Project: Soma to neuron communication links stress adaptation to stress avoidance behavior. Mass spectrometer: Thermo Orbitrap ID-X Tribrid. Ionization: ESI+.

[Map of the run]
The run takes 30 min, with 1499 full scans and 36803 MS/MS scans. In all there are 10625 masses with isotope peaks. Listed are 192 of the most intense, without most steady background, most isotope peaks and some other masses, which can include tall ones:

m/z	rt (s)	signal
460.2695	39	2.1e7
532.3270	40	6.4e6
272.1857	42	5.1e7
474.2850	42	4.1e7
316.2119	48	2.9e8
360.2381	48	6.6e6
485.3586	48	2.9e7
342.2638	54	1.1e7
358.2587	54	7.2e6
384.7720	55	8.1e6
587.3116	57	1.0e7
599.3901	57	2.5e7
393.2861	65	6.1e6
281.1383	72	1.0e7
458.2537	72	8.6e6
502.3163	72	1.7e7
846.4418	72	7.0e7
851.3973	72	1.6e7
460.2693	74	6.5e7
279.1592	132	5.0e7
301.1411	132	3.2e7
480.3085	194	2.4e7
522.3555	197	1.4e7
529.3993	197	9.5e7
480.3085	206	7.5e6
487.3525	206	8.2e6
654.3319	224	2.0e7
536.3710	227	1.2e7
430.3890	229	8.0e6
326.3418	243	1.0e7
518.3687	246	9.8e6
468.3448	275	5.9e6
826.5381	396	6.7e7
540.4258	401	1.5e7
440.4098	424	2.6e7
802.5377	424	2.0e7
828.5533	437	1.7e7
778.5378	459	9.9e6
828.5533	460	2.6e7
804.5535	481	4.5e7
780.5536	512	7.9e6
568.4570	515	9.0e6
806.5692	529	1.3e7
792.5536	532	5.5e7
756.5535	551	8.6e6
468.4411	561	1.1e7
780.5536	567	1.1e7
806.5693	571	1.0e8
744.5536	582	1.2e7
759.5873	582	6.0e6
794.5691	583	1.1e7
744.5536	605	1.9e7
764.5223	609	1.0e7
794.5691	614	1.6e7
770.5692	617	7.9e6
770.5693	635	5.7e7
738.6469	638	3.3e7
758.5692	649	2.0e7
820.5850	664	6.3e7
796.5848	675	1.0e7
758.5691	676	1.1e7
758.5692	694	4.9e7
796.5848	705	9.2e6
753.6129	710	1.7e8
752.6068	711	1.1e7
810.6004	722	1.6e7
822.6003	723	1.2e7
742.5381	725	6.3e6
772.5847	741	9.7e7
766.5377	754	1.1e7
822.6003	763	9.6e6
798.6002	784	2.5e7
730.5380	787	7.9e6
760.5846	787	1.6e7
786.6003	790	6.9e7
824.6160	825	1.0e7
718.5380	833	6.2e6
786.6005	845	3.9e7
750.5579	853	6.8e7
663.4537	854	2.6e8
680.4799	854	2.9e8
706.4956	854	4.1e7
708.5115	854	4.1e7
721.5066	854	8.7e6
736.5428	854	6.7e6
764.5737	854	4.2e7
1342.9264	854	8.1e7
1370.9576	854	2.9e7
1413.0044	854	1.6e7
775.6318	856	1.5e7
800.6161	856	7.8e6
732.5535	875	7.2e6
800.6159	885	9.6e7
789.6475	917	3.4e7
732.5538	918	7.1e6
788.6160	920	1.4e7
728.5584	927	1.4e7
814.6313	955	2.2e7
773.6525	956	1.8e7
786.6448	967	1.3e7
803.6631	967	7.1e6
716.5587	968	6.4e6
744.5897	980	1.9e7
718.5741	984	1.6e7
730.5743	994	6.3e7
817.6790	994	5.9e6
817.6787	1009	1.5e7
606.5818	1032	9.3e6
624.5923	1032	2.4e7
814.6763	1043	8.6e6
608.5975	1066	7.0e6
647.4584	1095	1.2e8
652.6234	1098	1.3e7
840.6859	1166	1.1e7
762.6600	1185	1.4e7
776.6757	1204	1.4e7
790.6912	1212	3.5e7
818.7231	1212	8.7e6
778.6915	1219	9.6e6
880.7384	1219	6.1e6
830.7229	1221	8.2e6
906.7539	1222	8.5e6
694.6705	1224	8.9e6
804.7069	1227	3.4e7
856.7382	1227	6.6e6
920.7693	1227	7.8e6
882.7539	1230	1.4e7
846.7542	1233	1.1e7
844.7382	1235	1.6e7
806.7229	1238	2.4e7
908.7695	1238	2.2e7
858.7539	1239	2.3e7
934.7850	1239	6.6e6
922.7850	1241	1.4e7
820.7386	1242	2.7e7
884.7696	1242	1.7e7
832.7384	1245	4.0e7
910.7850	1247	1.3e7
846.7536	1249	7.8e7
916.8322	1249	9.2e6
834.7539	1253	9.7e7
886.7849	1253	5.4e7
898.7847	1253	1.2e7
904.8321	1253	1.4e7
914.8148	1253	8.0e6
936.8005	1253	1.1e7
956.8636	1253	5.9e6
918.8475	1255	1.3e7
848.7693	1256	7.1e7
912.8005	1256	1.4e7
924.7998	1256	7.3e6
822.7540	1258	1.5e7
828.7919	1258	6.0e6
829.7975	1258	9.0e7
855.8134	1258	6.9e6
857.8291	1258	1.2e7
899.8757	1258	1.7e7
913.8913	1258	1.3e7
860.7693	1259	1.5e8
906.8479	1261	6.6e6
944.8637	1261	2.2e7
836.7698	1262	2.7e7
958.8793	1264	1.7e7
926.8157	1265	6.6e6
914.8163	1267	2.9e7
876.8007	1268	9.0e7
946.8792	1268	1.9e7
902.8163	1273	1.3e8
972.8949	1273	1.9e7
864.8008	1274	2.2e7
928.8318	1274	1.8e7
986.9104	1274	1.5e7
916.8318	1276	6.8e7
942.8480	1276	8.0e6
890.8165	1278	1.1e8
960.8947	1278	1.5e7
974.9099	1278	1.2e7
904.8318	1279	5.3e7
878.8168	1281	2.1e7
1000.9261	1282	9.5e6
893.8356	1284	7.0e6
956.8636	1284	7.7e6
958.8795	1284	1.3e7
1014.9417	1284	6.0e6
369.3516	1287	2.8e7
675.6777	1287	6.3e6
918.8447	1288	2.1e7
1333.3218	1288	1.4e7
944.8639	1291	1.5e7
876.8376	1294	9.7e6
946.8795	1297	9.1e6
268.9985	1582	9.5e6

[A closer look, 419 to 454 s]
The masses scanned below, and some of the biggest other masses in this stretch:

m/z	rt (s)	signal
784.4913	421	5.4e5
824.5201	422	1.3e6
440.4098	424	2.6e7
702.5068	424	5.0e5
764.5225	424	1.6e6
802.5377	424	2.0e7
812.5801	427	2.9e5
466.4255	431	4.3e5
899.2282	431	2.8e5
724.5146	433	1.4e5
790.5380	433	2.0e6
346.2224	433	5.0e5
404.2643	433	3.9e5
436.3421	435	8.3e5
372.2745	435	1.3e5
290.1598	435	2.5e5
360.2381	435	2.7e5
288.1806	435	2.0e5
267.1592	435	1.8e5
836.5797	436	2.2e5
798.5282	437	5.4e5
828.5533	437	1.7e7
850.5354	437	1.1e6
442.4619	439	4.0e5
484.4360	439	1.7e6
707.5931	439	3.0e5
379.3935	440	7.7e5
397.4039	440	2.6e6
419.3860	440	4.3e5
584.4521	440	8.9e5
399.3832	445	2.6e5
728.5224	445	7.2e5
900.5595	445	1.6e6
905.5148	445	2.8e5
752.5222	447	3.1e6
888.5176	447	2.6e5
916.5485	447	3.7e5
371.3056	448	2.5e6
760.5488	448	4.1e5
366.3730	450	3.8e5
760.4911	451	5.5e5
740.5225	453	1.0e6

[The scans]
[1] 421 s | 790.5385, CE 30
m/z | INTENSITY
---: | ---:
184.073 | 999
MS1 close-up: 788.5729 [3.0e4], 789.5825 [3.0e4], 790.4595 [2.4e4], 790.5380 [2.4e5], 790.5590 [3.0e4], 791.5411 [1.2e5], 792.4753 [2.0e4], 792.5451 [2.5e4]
Composition C45H77NO8P+; not identified further. Likely class: Glycerophospholipids.
Assigned peaks: 184.073 C5H15NO4P+

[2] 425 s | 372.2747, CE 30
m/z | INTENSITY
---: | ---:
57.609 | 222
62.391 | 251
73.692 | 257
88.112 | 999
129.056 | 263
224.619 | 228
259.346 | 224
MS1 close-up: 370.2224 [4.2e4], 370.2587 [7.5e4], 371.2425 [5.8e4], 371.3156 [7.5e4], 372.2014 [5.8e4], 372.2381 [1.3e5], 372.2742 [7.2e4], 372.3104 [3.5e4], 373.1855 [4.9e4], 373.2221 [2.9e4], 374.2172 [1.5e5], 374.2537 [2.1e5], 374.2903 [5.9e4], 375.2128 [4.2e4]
Composition C20H38NO5+; not identified further. This scan alone may not settle the call. The spectrum may be mixed.

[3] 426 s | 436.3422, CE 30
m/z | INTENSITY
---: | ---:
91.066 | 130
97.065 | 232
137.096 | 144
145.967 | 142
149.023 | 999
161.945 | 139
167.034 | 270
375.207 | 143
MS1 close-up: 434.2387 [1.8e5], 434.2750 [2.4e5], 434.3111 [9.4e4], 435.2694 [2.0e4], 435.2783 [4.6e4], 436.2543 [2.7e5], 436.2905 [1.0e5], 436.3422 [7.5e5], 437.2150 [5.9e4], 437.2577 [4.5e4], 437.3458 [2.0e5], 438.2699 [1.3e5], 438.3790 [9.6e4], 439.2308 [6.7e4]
Composition C26H46NO4+; not identified further. Likely class: Benzene and substituted derivatives.
Assigned peaks: 167.034 C8H7O4+; 149.023 C8H5O3+; 137.096 C9H13O+; 97.065 C6H9O+
Candidates for C26H42O4 [M+NH4]+, with the chance of each: 0.09 Dinonyl phthalate, CCCCCCCCCOC(=O)c1ccccc1C(=O)OCCCCCCCCC; 0.04 bis(2-ethylheptyl) benzene-1,2-dicarboxylate, CCCCCC(CC)COC(=O)c1ccccc1C(=O)OCC(CC)CCCCC; 0.04 2-octadecoxycarbonylbenzoic acid, CCCCCCCCCCCCCCCCCCOC(=O)c1ccccc1C(=O)O; 0.83 something else

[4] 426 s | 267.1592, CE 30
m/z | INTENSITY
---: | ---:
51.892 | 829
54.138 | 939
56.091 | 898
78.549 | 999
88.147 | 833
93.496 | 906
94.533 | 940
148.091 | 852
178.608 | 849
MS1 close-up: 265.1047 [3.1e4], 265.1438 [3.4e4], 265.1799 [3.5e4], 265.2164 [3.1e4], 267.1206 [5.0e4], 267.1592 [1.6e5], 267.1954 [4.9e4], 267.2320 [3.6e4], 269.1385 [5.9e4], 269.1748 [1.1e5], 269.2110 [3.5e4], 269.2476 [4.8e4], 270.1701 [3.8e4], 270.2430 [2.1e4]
Composition C15H23O4+; not identified further. This scan alone may not settle the call. Some main peaks are unassigned, so the spectrum may be mixed.

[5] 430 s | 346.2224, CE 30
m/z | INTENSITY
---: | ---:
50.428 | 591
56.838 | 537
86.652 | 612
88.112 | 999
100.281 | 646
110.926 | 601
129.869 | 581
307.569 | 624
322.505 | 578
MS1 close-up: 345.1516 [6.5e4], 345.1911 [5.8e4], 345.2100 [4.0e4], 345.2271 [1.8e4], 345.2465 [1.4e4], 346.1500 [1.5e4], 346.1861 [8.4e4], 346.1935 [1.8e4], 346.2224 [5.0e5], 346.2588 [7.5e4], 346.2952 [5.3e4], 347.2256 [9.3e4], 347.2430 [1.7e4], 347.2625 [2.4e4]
Best ion formula, uncertain: C17H32NO6+. This scan alone may not settle the call. Some main peaks are unassigned, so the spectrum may be mixed.

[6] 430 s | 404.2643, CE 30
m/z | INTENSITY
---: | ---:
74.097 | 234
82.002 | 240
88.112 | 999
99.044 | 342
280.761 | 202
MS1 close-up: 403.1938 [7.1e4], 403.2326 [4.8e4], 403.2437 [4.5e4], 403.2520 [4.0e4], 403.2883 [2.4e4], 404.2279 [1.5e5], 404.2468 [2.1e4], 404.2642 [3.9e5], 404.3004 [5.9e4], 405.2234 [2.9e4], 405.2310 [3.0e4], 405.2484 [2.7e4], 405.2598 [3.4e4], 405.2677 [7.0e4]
Best ion formula, uncertain: C20H38NO7+. Another ion of the same compound would help confirm this.
Assigned peaks: 99.044 C5H7O2+; 88.112 C5H14N+; 74.097 C4H12N+

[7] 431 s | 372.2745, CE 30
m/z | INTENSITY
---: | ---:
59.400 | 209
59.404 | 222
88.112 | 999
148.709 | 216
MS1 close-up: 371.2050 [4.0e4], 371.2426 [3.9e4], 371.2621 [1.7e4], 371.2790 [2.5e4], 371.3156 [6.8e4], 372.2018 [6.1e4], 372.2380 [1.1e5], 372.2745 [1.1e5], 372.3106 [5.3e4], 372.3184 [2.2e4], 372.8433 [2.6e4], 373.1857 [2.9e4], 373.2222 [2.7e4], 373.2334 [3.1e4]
Composition C20H38NO5+; not identified further. This scan alone may not settle the call. The spectrum may be mixed.
Assigned peaks: 88.112 C5H14N+

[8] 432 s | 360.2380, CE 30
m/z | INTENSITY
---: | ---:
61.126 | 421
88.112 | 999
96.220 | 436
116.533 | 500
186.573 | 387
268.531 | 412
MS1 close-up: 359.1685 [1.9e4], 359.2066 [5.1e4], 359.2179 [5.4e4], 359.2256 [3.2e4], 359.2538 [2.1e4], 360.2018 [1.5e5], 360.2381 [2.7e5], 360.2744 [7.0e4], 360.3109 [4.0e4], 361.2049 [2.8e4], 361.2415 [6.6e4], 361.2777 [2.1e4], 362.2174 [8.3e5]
Best ion formula, uncertain: C18H34NO6+. This scan alone may not settle the call. Some main peaks are unassigned, so the spectrum may be mixed. The spectrum may be mixed.

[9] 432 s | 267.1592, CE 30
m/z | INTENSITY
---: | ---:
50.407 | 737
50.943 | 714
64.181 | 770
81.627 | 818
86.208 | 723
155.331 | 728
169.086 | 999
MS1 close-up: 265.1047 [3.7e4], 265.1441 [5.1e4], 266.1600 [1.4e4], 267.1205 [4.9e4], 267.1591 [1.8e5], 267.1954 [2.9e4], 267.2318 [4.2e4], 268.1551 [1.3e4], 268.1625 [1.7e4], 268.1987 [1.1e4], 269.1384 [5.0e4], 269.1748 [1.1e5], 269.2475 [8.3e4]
Composition C15H23O4+; not identified further. This scan alone may not settle the call. Some main peaks are unassigned, so the spectrum may be mixed.

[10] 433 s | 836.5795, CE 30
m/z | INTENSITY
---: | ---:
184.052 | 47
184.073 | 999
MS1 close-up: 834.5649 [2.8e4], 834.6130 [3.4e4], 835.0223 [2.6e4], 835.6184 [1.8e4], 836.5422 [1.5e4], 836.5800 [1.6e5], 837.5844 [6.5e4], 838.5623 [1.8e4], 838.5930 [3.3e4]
Best ion formula, uncertain: C47H83NO9P+.
Assigned peaks: 184.073 C5H15NO4P+

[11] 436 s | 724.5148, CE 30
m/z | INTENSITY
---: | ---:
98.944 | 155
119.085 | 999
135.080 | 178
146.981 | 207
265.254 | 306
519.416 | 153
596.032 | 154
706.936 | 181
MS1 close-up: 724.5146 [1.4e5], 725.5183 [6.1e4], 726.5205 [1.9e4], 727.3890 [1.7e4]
Small ions: 135.080 C9H11O+, 119.085 C9H11+.

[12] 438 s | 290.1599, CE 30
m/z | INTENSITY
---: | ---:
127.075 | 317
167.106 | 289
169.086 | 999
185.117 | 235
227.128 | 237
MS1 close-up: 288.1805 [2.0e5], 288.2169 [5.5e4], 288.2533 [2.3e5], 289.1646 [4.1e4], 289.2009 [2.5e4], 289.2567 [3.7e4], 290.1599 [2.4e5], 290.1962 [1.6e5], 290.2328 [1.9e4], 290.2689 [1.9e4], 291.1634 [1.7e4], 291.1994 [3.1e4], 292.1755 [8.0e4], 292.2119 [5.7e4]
Ion C13H24NO6+, likely [M+NH4]+ of C13H20O6; structure open.
Assigned peaks: 227.128 C12H19O4+ (loss of CH5NO2); 185.117 C10H17O3+; 169.086 C9H13O3+; 167.106 C10H15O2+; 127.075 C7H11O2+

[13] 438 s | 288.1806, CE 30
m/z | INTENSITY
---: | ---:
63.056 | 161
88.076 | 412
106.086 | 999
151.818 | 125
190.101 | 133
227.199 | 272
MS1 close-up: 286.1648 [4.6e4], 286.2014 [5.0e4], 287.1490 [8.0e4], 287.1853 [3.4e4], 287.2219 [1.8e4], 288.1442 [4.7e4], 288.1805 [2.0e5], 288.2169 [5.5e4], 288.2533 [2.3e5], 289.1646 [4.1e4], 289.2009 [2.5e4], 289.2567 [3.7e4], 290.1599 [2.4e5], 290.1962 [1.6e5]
Composition C14H26NO5+; not identified further. This scan alone may not settle the call. The spectrum may be mixed.
Assigned peaks: 106.086 C4H12NO2+; 88.076 C4H10NO+

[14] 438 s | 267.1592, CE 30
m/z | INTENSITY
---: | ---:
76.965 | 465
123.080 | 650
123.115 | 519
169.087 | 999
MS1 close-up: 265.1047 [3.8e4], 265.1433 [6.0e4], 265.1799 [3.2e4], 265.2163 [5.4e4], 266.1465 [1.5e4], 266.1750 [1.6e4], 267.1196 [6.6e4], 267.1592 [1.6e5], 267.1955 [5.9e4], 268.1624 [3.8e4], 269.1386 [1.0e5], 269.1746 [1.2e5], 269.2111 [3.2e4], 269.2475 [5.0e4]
Best ion formula, uncertain: C15H23O4+. This scan alone may not settle the call.
Assigned peaks: 169.087 C9H13O3+ (loss of C6H10O); 123.080 C8H11O+

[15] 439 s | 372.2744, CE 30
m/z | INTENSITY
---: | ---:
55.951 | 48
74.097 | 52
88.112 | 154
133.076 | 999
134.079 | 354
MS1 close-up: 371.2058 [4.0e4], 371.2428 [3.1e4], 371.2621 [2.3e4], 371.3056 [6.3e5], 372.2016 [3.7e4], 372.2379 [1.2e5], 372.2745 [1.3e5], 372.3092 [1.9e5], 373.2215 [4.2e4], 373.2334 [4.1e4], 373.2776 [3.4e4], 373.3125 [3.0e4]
Composition C20H38NO5+; not identified further. This scan alone may not settle the call. Some main peaks are unassigned, so the spectrum may be mixed. The spectrum may be mixed.

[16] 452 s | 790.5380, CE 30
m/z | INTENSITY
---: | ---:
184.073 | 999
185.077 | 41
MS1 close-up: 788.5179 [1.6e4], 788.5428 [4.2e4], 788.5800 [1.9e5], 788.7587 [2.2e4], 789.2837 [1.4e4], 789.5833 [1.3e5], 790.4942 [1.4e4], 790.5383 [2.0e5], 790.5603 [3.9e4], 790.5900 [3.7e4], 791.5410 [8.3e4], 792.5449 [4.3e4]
Composition C45H77NO8P+; not identified further. Likely class: Glycerophospholipids.
Assigned peaks: 184.073 C5H15NO4P+

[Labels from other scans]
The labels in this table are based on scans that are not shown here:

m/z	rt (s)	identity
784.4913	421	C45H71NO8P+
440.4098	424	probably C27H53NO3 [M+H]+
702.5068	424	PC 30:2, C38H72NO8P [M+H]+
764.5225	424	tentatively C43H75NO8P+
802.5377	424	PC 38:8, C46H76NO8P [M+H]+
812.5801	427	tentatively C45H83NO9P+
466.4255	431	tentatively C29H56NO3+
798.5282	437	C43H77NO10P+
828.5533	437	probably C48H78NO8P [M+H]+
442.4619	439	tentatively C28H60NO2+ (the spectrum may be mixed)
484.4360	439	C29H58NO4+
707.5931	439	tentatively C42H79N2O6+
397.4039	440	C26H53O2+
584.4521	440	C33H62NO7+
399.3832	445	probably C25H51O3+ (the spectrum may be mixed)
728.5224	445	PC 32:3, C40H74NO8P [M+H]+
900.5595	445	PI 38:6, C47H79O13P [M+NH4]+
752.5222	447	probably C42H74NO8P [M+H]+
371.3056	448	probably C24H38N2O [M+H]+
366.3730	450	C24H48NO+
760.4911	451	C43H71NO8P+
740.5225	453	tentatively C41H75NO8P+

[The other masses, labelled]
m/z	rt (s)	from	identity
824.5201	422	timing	probably [M+Na]+ of the molecule that gives 802.5377 (PC 38:8)
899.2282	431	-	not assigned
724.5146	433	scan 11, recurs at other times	not assigned (perhaps background, or a peak's tail)
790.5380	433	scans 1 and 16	C45H77NO8P+
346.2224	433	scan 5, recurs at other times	tentatively C17H32NO6+ (the spectrum may be mixed) (perhaps background, or a peak's tail)
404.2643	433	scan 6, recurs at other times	tentatively C20H38NO7+ (perhaps background, or a peak's tail)
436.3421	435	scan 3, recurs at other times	C26H46NO4+ (perhaps background, or a peak's tail)
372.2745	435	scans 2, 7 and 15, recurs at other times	probably C20H38NO5+ (the spectrum may be mixed) (perhaps background, or a peak's tail)
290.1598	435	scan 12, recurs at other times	probably C13H20O6 [M+NH4]+ (perhaps background, or a peak's tail)
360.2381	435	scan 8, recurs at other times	tentatively C18H34NO6+ (the spectrum may be mixed) (perhaps background, or a peak's tail)
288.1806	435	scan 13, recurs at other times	probably C14H26NO5+ (the spectrum may be mixed) (perhaps background, or a peak's tail)
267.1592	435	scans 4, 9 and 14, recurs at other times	probably C15H23O4+ (the spectrum may be mixed) (perhaps background, or a peak's tail)
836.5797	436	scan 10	tentatively C47H83NO9P+
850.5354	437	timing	probably [M+Na]+ of the molecule that gives 828.5533 (C48H78NO8P)
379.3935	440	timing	probably [M+H-H2O]+ of the molecule that gives 397.4039 (C26H52O2)
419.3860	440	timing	probably [M+Na]+ of the molecule that gives 397.4039 (C26H52O2)
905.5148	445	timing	probably [M+Na]+ of the molecule that gives 900.5595 (PI 38:6)
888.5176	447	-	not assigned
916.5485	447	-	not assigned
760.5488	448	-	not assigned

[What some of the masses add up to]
- At 424 s, 2 masses probably come from one molecule, PC 38:8 (C46H76NO8P): 802.5377 [M+H]+ and 824.5201 [M+Na]+.
- At 437 s, 2 masses probably come from one molecule, C48H78NO8P: 828.5533 [M+H]+ and 850.5354 [M+Na]+.
- At 440 s, 3 masses probably come from one molecule, C26H52O2: 397.4039 [M+H]+, 419.3860 [M+Na]+ and 379.3935 [M+H-H2O]+.
- At 445 s, 2 masses probably come from one molecule, PI 38:6 (C47H79O13P): 900.5595 [M+NH4]+ and 905.5148 [M+Na]+.